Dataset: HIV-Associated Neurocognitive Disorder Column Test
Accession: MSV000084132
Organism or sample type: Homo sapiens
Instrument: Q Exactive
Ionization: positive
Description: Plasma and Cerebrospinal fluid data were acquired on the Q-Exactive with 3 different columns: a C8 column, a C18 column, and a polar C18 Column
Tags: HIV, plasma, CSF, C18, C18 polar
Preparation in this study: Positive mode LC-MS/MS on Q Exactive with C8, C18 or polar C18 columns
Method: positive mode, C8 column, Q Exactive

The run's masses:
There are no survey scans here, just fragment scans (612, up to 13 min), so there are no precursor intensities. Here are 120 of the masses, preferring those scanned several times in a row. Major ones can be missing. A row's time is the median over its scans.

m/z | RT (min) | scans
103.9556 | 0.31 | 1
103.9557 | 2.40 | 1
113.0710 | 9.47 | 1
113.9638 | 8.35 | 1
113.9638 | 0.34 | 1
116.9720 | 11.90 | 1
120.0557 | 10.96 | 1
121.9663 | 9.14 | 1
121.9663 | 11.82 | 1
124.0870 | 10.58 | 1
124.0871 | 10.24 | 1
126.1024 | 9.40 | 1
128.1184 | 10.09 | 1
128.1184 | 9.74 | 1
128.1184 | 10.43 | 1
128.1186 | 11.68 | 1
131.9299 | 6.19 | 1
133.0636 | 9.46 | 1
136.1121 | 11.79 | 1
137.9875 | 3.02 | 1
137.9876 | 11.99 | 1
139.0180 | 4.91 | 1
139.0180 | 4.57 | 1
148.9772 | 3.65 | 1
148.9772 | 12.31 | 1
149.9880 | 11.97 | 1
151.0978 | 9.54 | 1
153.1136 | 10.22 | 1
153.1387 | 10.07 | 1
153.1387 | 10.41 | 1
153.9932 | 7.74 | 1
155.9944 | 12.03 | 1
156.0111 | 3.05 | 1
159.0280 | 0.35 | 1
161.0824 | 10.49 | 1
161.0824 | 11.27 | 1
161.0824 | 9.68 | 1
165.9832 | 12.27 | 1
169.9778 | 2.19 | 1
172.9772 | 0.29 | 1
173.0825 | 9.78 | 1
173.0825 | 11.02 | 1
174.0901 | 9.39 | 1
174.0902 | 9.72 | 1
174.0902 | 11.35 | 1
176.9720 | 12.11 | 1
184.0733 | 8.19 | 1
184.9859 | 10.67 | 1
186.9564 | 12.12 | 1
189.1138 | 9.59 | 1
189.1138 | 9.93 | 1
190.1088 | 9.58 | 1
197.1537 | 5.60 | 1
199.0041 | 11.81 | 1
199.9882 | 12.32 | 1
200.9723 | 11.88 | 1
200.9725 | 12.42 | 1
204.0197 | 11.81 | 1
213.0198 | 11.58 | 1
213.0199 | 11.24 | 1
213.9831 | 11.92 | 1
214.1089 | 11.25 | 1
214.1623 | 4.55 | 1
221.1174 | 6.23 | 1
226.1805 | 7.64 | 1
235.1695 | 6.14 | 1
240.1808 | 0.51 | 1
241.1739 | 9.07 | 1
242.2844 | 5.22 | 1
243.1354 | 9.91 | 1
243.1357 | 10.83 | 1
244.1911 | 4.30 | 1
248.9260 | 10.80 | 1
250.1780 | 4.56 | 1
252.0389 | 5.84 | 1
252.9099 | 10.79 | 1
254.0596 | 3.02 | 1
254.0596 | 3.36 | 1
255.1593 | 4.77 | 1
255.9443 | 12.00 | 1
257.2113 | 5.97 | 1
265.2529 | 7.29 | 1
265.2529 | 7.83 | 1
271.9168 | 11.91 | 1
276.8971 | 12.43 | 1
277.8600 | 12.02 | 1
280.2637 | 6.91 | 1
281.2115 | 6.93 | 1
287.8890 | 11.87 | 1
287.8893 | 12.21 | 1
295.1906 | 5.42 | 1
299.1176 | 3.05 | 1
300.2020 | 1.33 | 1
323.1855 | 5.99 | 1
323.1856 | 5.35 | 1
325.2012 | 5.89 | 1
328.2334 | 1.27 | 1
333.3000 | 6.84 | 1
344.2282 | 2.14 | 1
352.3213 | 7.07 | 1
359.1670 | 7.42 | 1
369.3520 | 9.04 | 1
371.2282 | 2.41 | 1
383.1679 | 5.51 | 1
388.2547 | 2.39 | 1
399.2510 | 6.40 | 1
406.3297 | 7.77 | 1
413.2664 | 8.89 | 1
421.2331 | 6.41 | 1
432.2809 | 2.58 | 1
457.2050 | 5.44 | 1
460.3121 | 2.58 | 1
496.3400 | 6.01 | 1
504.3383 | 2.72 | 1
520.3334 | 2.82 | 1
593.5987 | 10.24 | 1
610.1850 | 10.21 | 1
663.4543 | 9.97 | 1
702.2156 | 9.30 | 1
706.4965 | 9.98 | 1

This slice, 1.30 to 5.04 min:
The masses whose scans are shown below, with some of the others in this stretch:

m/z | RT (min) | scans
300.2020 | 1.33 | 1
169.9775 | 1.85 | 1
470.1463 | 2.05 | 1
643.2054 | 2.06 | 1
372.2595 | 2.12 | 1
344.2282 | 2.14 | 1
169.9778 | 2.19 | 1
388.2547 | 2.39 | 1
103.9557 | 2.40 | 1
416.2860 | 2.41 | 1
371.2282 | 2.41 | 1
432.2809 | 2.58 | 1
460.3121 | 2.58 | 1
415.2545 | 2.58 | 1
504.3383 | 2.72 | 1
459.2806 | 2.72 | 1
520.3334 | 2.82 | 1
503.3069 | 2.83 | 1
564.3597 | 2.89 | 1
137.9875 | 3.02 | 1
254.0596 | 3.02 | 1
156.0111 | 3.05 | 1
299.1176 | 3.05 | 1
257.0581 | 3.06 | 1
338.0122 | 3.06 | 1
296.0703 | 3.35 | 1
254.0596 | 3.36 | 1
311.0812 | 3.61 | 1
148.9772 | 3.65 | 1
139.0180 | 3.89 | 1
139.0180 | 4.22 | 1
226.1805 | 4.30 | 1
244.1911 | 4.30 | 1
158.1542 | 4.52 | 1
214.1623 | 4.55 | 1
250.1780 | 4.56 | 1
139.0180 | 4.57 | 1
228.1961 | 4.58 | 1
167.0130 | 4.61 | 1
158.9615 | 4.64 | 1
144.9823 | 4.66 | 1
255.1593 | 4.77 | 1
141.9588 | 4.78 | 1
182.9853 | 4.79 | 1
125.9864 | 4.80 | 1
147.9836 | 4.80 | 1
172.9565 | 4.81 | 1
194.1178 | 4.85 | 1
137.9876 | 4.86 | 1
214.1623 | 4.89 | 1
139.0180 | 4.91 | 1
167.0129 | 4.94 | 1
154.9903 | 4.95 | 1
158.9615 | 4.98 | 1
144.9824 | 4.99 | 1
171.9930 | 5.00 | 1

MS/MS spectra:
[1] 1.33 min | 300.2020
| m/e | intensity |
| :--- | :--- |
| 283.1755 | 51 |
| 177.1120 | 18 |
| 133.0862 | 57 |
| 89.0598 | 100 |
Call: Hexaethylene glycol, OCCOCCOCCOCCOCCOCCO; C12H26O7, [M+NH4]+. No standard was run. Class: Organooxygen compounds.
Annotated peaks:
- 283.1755 C12H27O7+ (NH3 lost)
- 133.0862 C6H13O3+ from *CCOCCOCCO
- 89.0598 C4H9O2+ from *CCOCCO
Candidates for C12H26O7 [M+NH4]+, with the chance of each:
- Hexaethylene glycol, OCCOCCOCCOCCOCCOCCO, p=94%
- other, p=6%

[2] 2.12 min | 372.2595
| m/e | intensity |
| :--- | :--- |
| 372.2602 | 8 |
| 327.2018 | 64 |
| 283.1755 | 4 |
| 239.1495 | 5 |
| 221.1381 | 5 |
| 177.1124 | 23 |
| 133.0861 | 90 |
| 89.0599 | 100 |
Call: C16H38NO8+; most likely C16H34O8 as [M+NH4]+. No structure assigned. Class: Organooxygen compounds.
Annotated peaks:
- 372.2602 C16H38NO8+ precursor
- 327.2018 C14H31O8+ (C2H7N lost)
- 283.1755 C12H27O7+ (C4H11NO lost)
- 239.1495 C10H23O6+
- 177.1124 C8H17O4+
- 133.0861 C6H13O3+
- 89.0599 C4H9O2+
Candidates for C16H34O8 [M+NH4]+, with the chance of each:
- CCOCCOCCOCCOCCOCCOCCOCCO, p=20%
- other, p=80%

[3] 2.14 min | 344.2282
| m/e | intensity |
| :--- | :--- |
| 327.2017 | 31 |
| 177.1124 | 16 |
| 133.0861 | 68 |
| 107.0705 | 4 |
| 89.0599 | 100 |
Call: heptaethylene glycol, OCCOCCOCCOCCOCCOCCOCCO; C14H30O8, [M+NH4]+. No standard was run. Class: Organooxygen compounds.
Annotated peaks:
- 327.2017 C14H31O8+ (NH3 lost)
- 177.1124 C8H17O4+ from *CCOCCOCCOCCO
- 133.0861 C6H13O3+ from *CCOCCOCCO
- 107.0705 C4H11O3+ from *OCCOCCO
- 89.0599 C4H9O2+ from *CCOCCO
Candidates for C14H30O8 [M+NH4]+, with the chance of each:
- heptaethylene glycol, OCCOCCOCCOCCOCCOCCOCCO, p=96%
- other, p=4%

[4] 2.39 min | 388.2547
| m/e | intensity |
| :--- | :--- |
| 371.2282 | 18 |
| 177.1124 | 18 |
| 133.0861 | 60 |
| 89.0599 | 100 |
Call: Octaethylene glycol, OCCOCCOCCOCCOCCOCCOCCOCCO; C16H34O9, [M+NH4]+. No standard was run. Class: Organooxygen compounds.
Annotated peaks:
- 371.2282 C16H35O9+ (NH3 lost)
- 177.1124 C8H17O4+ from *CCOCCOCCOCCO
- 133.0861 C6H13O3+ from *CCOCCOCCO
- 89.0599 C4H9O2+ from *CCOCCO
Candidates for C16H34O9 [M+NH4]+, with the chance of each:
- Octaethylene glycol, OCCOCCOCCOCCOCCOCCOCCOCCO, p=90%
- other, p=10%

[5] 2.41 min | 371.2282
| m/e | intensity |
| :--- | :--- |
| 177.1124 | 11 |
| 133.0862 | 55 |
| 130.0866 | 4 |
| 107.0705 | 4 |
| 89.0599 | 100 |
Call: Elutes with scan 4, and the two masses fit one molecule, C16H34O9, as [M+NH4]+ there and [M+H]+ here. That would make the ion C16H35O9+.
Annotated peaks:
- 177.1124 C8H17O4+
- 133.0862 C6H13O3+
- 107.0705 C4H11O3+
- 89.0599 C4H9O2+

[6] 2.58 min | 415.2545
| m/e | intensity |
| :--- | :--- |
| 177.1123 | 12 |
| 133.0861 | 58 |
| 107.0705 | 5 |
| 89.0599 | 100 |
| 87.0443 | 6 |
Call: Nonaethylene glycol, OCCOCCOCCOCCOCCOCCOCCOCCOCCO; C18H38O10, [M+H]+. No standard was run. Class: Organooxygen compounds.
Annotated peaks:
- 177.1123 C8H17O4+ from *CCOCCOCCOCCO
- 133.0861 C6H13O3+ from *CCOCCOCCO
- 107.0705 C4H11O3+ from *OCCOCCO
- 89.0599 C4H9O2+ from *CCOCCO
- 87.0443 C4H7O2+
Candidates for C18H38O10 [M+H]+, with the chance of each:
- Nonaethylene glycol, OCCOCCOCCOCCOCCOCCOCCOCCOCCO, p=92%
- other, p=8%

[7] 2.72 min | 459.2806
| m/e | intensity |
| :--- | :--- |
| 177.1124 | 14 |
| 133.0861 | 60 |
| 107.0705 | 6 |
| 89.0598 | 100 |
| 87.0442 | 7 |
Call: decaethylene glycol, OCCOCCOCCOCCOCCOCCOCCOCCOCCOCCO; C20H42O11, [M+H]+. No standard was run. Class: Organooxygen compounds.
Annotated peaks:
- 177.1124 C8H17O4+ from *CCOCCOCCOCCO
- 133.0861 C6H13O3+ from *CCOCCOCCO
- 107.0705 C4H11O3+ from *OCCOCCO
- 89.0598 C4H9O2+ from *CCOCCO
- 87.0442 C4H7O2+
Candidates for C20H42O11 [M+H]+, with the chance of each:
- decaethylene glycol, OCCOCCOCCOCCOCCOCCOCCOCCOCCOCCO, p=91%
- other, p=9%

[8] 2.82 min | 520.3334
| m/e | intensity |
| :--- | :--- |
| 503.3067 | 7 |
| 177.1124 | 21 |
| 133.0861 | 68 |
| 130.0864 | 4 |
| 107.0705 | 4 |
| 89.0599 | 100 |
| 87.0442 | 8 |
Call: Level 2: undecaethylene glycol | C22H46O12 | [M+NH4]+ | OCCOCCOCCOCCOCCOCCOCCOCCOCCOCCOCCO. (Organooxygen compounds).
Annotated peaks:
- 503.3067 C22H47O12+ (NH3 lost)
- 177.1124 C8H17O4+ from *CCOCCOCCOCCO
- 133.0861 C6H13O3+ from *CCOCCOCCO
- 89.0599 C4H9O2+ from *CCOCCO
- 87.0442 C4H7O2+

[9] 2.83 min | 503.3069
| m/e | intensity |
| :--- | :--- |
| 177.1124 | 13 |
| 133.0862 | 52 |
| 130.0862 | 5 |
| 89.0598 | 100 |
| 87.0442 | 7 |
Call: Appears at about the same time as scan 8, and together they fit one molecule, C22H46O12, as [M+NH4]+ there and [M+H]+ here. undecaethylene glycol, C22H46O12, [M+H]+, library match (level 2). SMILES OCCOCCOCCOCCOCCOCCOCCOCCOCCOCCOCCO. (Organic oxygen compounds > Organooxygen compounds).
Annotated peaks:
- 177.1124 C8H17O4+ from *CCOCCOCCOCCO
- 133.0862 C6H13O3+ from *CCOCCOCCO
- 89.0598 C4H9O2+ from *CCOCCO
- 87.0442 C4H7O2+

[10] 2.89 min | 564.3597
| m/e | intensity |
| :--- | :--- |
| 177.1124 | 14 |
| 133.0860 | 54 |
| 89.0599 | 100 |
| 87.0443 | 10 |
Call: Neutral formula C24H50O13 ([M+NH4]+); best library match dodecaethylene glycol, SMILES C(COCCOCCOCCOCCO)OCCOCCOCCOCCOCCOCCOCCO. Compound class: Organic oxygen compounds / Organooxygen compounds.
Annotated peaks:
- 177.1124 C8H17O4+ from *CCOCCOCCOCCO
- 133.0860 C6H13O3+ from *CCOCCOCCO
- 89.0599 C4H9O2+ from *CCOCCO
- 87.0443 C4H7O2+

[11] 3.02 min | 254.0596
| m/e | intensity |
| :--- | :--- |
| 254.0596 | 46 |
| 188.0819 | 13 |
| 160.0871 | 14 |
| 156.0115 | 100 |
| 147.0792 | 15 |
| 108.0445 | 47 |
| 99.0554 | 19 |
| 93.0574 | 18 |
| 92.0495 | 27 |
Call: Composition C10H12N3O3S+; not identified further. Class: Benzene and substituted derivatives.
Annotated peaks:
- 254.0596 C10H12N3O3S+ precursor
- 188.0819 C10H10N3O+ (H2O2S lost)
- 160.0871 C9H10N3+ (CH2O3S lost)
- 156.0115 C6H6NO2S+ (C4H6N2O lost)
- 147.0792 C8H9N3+•
- 108.0445 C6H6NO+
- 99.0554 C4H7N2O+
- 93.0574 C6H7N+•
- 92.0495 C6H6N+

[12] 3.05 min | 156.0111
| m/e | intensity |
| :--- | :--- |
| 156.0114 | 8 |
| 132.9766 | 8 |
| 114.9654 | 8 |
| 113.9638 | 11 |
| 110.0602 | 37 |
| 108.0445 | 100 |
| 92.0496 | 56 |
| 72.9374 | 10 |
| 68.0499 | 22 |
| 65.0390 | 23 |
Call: Composition C6H6NO2S+; not identified further. Class: Benzene and substituted derivatives. Possibly formed in the source.
Annotated peaks:
- 156.0114 C6H6NO2S+ precursor
- 113.9638 C3NO2S+ (C3H6 lost)
- 108.0445 C6H6NO+ (OS lost)
- 92.0496 C6H6N+ (O2S lost)
- 68.0499 C4H6N+ (C2O2S lost)
- 65.0390 C5H5+ (CHNO2S lost)

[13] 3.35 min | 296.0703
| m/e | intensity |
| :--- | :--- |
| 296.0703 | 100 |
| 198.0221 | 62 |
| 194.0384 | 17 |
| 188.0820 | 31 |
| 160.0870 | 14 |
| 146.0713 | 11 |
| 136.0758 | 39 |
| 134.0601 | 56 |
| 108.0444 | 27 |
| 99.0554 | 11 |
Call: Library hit: Acetyl-sulfamethoxazole; C12H13N3O4S; [M+H]+; n1oc(C)cc1NS(=O)(=O)c1ccc(NC(C)=O)cc1. (Benzenoids / Benzene and substituted derivatives).
Annotated peaks:
- 296.0703 C12H14N3O4S+ precursor
- 198.0221 C8H8NO3S+ from *S(=O)(=O)c1ccc(NC(C)=O)cc1
- 194.0384 C8H8N3OS+
- 188.0820 C10H10N3O+
- 160.0870 C9H10N3+
- 146.0713 C8H8N3+
- 136.0758 C8H10NO+ from *c1ccc(NC(C)=O)cc1
- 134.0601 C8H8NO+ from *c1ccc(NC(C)=O)cc1
- 108.0444 C6H6NO+
- 99.0554 C4H7N2O+ from *Nc1cc(C)on1

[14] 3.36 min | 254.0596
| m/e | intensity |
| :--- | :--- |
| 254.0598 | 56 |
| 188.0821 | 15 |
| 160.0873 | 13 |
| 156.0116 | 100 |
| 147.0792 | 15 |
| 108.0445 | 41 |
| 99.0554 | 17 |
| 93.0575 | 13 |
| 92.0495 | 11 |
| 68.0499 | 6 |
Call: C10H12N3O3S+; most likely C10H11N3O3S as [M+H]+. No structure assigned. Class: Benzene and substituted derivatives.
Annotated peaks:
- 254.0598 C10H12N3O3S+ precursor
- 188.0821 C10H10N3O+ (H2O2S lost)
- 160.0873 C9H10N3+ (CH2O3S lost)
- 156.0116 C6H6NO2S+ (C4H6N2O lost)
- 147.0792 C8H9N3+•
- 108.0445 C6H6NO+
- 99.0554 C4H7N2O+
- 93.0575 C6H7N+•
- 92.0495 C6H6N+
- 68.0499 C4H6N+

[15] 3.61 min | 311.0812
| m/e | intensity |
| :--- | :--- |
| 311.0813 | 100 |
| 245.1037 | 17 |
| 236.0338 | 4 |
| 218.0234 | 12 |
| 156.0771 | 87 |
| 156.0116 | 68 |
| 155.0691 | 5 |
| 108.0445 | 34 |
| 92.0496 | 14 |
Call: [M+H]+ of Sulfadimethoxine (C12H14N4O4S); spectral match. COc1cc(NS(=O)(=O)c2ccc(N)cc2)nc(OC)n1. Compound class: Benzenoids > Benzene and substituted derivatives.
Annotated peaks:
- 311.0813 C12H15N4O4S+ precursor
- 245.1037 C12H13N4O2+ (H2O2S lost)
- 218.0234 C6H8N3O4S+ from *S(=O)(=O)Nc1cc(OC)nc(OC)n1
- 156.0771 C6H10N3O2+ from *Nc1cc(OC)nc(OC)n1
- 156.0116 C6H6NO2S+ from *S(=O)(=O)c1ccc(N)cc1
- 108.0445 C6H6NO+
- 92.0496 C6H6N+ from *c1ccc(N)cc1

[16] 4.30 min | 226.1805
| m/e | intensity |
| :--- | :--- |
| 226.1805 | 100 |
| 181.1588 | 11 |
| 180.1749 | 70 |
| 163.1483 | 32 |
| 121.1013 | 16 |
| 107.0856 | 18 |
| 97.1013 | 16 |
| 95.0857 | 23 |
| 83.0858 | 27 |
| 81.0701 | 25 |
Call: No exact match. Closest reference: FA 13:1;O2 ([M+H-H2O]+ 227.1642), shifted by -0.9840 (+HN -O). That gives C13H24NO2+. Suggests O replaced by NH (such as acid to amide). Treat the relationship as a lead only.
Annotated peaks:
- 226.1805 C13H24NO2+ precursor
- 181.1588 C12H21O+ (CH3NO lost)
- 180.1749 C12H22N+ (CH2O2 lost)
- 163.1483 C12H19+ (CH5NO2 lost)
- 121.1013 C9H13+
- 107.0856 C8H11+
- 97.1013 C7H13+
- 95.0857 C7H11+
- 83.0858 C6H11+
- 81.0701 C6H9+

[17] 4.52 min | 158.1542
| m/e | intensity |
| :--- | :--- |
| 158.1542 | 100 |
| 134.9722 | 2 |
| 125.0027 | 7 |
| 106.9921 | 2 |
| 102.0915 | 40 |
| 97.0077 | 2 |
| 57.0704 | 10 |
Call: C9H20NO+; most likely C9H19NO as [M+H]+. No structure assigned.
Annotated peaks:
- 158.1542 C9H20NO+ precursor
- 102.0915 C5H12NO+ (C4H8 lost)
- 57.0704 C4H9+

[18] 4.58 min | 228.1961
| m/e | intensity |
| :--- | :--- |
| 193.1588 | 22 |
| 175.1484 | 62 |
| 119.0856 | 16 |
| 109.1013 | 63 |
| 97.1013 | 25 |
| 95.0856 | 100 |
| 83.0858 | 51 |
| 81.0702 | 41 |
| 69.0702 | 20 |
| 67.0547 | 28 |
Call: Composition C13H26NO2+; not identified further. Class: Fatty Acyls.
Annotated peaks:
- 193.1588 C13H21O+ (H2O + NH3 lost)
- 175.1484 C13H19+ (2 H2O + NH3 lost)
- 119.0856 C9H11+
- 109.1013 C8H13+
- 97.1013 C7H13+
- 95.0856 C7H11+
- 83.0858 C6H11+
- 81.0702 C6H9+
- 69.0702 C5H9+
- 67.0547 C5H7+

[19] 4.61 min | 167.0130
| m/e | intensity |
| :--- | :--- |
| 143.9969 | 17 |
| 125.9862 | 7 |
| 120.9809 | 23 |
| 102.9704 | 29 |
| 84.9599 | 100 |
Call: Reads as inorganic or metal-containing ion.

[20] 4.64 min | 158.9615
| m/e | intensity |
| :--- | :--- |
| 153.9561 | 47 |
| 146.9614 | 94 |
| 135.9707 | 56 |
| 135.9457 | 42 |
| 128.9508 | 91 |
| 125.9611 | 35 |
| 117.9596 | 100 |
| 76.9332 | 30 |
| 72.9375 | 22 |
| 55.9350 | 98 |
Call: Reads as salt cluster ion.

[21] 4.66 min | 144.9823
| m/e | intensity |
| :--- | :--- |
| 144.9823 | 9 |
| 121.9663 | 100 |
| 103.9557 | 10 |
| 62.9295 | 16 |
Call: Reads as inorganic or metal-containing ion.

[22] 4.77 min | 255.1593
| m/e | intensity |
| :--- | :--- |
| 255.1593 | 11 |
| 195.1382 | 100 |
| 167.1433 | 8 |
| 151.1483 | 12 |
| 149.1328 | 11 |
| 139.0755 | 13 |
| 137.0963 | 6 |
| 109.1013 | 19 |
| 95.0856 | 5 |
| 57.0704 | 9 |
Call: Composition C14H23O4+; not identified further.
Annotated peaks:
- 255.1593 C14H23O4+ precursor
- 195.1382 C12H19O2+ (C2H4O2 lost)
- 167.1433 C11H19O+ (C3H4O3 lost)
- 151.1483 C11H19+
- 149.1328 C11H17+
- 139.0755 C8H11O2+
- 137.0963 C9H13O+
- 109.1013 C8H13+
- 95.0856 C7H11+
- 57.0704 C4H9+

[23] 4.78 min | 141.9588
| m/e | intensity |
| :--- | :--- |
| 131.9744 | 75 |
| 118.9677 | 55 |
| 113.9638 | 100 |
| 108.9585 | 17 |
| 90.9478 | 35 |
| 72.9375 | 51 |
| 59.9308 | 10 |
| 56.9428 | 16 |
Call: Reads as inorganic or metal-containing ion.

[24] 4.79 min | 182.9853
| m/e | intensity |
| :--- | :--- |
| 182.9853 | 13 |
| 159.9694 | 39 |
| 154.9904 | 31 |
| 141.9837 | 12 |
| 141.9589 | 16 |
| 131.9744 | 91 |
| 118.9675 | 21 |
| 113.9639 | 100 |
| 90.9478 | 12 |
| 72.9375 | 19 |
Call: Reads as inorganic or metal-containing ion.

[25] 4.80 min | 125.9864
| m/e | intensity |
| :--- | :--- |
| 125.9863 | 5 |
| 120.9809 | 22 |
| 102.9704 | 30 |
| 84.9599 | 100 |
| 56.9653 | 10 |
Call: Probably not a sample metabolite as such: calcium adduct ion, CaC3H4NO2+.

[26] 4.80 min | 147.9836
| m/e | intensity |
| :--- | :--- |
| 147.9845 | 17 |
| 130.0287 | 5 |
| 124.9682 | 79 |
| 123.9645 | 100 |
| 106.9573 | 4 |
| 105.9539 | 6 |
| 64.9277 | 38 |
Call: Reads as inorganic or metal-containing ion.

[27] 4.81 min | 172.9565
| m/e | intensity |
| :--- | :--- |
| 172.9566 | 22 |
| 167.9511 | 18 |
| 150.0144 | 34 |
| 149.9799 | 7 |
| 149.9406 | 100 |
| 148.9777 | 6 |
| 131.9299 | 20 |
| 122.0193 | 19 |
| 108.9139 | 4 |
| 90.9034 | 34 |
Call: Reads as inorganic or metal-containing ion.

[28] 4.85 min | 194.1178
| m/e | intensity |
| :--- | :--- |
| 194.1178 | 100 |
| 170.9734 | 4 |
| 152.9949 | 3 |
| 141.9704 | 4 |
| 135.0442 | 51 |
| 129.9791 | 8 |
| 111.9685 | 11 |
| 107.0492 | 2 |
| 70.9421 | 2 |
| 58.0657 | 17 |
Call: Ion formula probably C11H16NO2+. The call may need more than this one scan.
Annotated peaks:
- 194.1178 C11H16NO2+ precursor
- 135.0442 C8H7O2+ (C3H9N lost)
- 107.0492 C7H7O+ (C4H9NO lost)
- 58.0657 C3H8N+
Candidates for C11H16NO2 [M]+, with the chance of each:
- (4-carboxyphenyl)methyl-trimethylazanium, C[N+](C)(C)Cc1ccc(C(=O)O)cc1, p=41%
- (3-carboxyphenyl)methyl-trimethylazanium, C[N+](C)(C)Cc1cccc(C(=O)O)c1, p=4%
- other, p=55%

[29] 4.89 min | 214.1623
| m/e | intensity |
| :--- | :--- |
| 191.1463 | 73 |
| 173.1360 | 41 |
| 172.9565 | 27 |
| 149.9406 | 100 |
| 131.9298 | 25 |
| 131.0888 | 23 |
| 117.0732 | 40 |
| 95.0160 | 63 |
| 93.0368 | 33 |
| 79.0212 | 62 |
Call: Formula: undetermined. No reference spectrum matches.

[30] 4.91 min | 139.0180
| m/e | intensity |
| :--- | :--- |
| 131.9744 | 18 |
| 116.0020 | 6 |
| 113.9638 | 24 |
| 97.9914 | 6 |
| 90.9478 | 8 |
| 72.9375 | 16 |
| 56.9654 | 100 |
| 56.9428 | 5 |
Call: Reads as inorganic or metal-containing ion.

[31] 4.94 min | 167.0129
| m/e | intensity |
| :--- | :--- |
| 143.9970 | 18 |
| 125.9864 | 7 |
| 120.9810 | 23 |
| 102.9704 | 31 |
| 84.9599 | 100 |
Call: Reads as inorganic or metal-containing ion.

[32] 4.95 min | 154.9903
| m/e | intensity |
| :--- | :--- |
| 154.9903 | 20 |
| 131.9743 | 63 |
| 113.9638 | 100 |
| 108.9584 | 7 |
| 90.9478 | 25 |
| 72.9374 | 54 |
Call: Reads as inorganic or metal-containing ion.

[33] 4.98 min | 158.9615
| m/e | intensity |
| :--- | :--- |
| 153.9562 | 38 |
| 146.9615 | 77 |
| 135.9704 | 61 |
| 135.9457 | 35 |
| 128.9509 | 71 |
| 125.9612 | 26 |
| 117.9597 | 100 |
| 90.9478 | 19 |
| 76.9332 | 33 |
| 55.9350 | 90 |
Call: Reads as salt cluster ion.

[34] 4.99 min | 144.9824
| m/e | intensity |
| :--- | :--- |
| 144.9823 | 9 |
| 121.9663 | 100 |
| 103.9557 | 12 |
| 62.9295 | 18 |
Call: Reads as inorganic or metal-containing ion.

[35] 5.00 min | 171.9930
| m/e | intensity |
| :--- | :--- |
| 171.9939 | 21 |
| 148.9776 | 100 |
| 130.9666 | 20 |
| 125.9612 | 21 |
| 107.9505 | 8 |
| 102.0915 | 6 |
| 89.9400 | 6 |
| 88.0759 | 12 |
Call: Reads as inorganic or metal-containing ion.

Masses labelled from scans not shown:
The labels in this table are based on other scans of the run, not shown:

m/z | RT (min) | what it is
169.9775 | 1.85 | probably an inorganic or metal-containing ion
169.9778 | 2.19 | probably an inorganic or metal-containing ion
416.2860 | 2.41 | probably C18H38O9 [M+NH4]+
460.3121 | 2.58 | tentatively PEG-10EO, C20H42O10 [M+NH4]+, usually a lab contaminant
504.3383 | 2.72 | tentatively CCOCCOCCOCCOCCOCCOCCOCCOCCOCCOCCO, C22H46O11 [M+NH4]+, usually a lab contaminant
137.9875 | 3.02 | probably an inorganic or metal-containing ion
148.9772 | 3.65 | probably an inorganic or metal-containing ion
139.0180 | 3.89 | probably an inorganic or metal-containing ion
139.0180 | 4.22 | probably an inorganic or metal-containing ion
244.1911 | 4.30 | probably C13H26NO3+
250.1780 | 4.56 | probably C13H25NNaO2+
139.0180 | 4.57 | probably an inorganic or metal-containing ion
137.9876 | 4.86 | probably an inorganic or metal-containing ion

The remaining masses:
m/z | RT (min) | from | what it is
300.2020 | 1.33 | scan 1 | Hexaethylene glycol, C12H26O7 [M+NH4]+, usually a lab contaminant
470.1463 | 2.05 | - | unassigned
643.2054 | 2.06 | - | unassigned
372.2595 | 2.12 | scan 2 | probably C16H34O8 [M+NH4]+
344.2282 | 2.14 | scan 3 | heptaethylene glycol, C14H30O8 [M+NH4]+, usually a lab contaminant
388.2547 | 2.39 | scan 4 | Octaethylene glycol, C16H34O9 [M+NH4]+, usually a lab contaminant
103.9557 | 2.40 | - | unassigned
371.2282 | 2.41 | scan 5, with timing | probably [M+H]+ of the molecule that gives 388.2547 (Octaethylene glycol), usually a lab contaminant
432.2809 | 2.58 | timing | probably [M+NH4]+ of the molecule that gives 415.2545 (Nonaethylene glycol), usually a lab contaminant
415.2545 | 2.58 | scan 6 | Nonaethylene glycol, C18H38O10 [M+H]+, usually a lab contaminant
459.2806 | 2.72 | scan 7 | decaethylene glycol, C20H42O11 [M+H]+, usually a lab contaminant
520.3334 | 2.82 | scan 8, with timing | probably [M+NH4]+ of the molecule that gives 503.3069 (putatively undecaethylene glycol), usually a lab contaminant
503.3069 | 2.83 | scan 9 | putatively undecaethylene glycol, C22H46O12 [M+H]+, usually a lab contaminant
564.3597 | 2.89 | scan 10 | putatively dodecaethylene glycol, C24H50O13 [M+NH4]+, usually a lab contaminant
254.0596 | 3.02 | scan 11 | C10H12N3O3S+
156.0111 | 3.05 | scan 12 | C6H6NO2S+
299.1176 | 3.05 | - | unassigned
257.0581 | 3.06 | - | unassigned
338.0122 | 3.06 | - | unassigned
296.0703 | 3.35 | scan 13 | putatively Acetyl-sulfamethoxazole, C12H13N3O4S [M+H]+
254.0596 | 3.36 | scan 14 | probably C10H11N3O3S [M+H]+
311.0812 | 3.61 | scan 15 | putatively Sulfadimethoxine, C12H14N4O4S [M+H]+, often an added standard
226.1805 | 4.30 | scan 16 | C13H24NO2+
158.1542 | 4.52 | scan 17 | probably C9H19NO [M+H]+
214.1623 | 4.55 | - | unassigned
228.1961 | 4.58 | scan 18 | C13H26NO2+
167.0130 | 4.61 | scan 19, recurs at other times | probably an inorganic or metal-containing ion (perhaps background, or a peak's tail)
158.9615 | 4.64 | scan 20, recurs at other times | probably a salt cluster ion (perhaps background, or a peak's tail)
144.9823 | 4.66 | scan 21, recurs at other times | probably an inorganic or metal-containing ion (perhaps background, or a peak's tail)
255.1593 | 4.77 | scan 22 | C14H23O4+
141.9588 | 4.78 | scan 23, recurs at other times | probably an inorganic or metal-containing ion (perhaps background, or a peak's tail)
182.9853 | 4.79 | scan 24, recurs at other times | probably an inorganic or metal-containing ion (perhaps background, or a peak's tail)
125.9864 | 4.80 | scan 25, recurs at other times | probably a calcium adduct ion (perhaps background, or a peak's tail)
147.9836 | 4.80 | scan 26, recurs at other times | probably an inorganic or metal-containing ion (perhaps background, or a peak's tail)
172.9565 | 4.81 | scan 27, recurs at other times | probably an inorganic or metal-containing ion (perhaps background, or a peak's tail)
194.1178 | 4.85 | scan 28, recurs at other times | tentatively C11H16NO2+ (perhaps background, or a peak's tail)
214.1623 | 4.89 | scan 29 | unassigned
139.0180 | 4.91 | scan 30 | probably an inorganic or metal-containing ion
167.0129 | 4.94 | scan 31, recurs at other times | probably an inorganic or metal-containing ion (perhaps background, or a peak's tail)
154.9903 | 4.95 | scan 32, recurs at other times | probably an inorganic or metal-containing ion (perhaps background, or a peak's tail)
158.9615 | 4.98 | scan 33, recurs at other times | probably a salt cluster ion (perhaps background, or a peak's tail)
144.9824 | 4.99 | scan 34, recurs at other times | probably an inorganic or metal-containing ion (perhaps background, or a peak's tail)
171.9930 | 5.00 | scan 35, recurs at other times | probably an inorganic or metal-containing ion (perhaps background, or a peak's tail)

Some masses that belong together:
- At 2.39 min, 2 masses probably come from one molecule, Octaethylene glycol (C16H34O9), usually a lab contaminant: 388.2547 [M+NH4]+ and 371.2282 [M+H]+.
- At 2.58 min, 2 masses probably come from one molecule, Nonaethylene glycol (C18H38O10), usually a lab contaminant: 415.2545 [M+H]+ and 432.2809 [M+NH4]+.
- At 2.83 min, 2 masses probably come from one molecule, putatively undecaethylene glycol (C22H46O12), usually a lab contaminant: 503.3069 [M+H]+ and 520.3334 [M+NH4]+.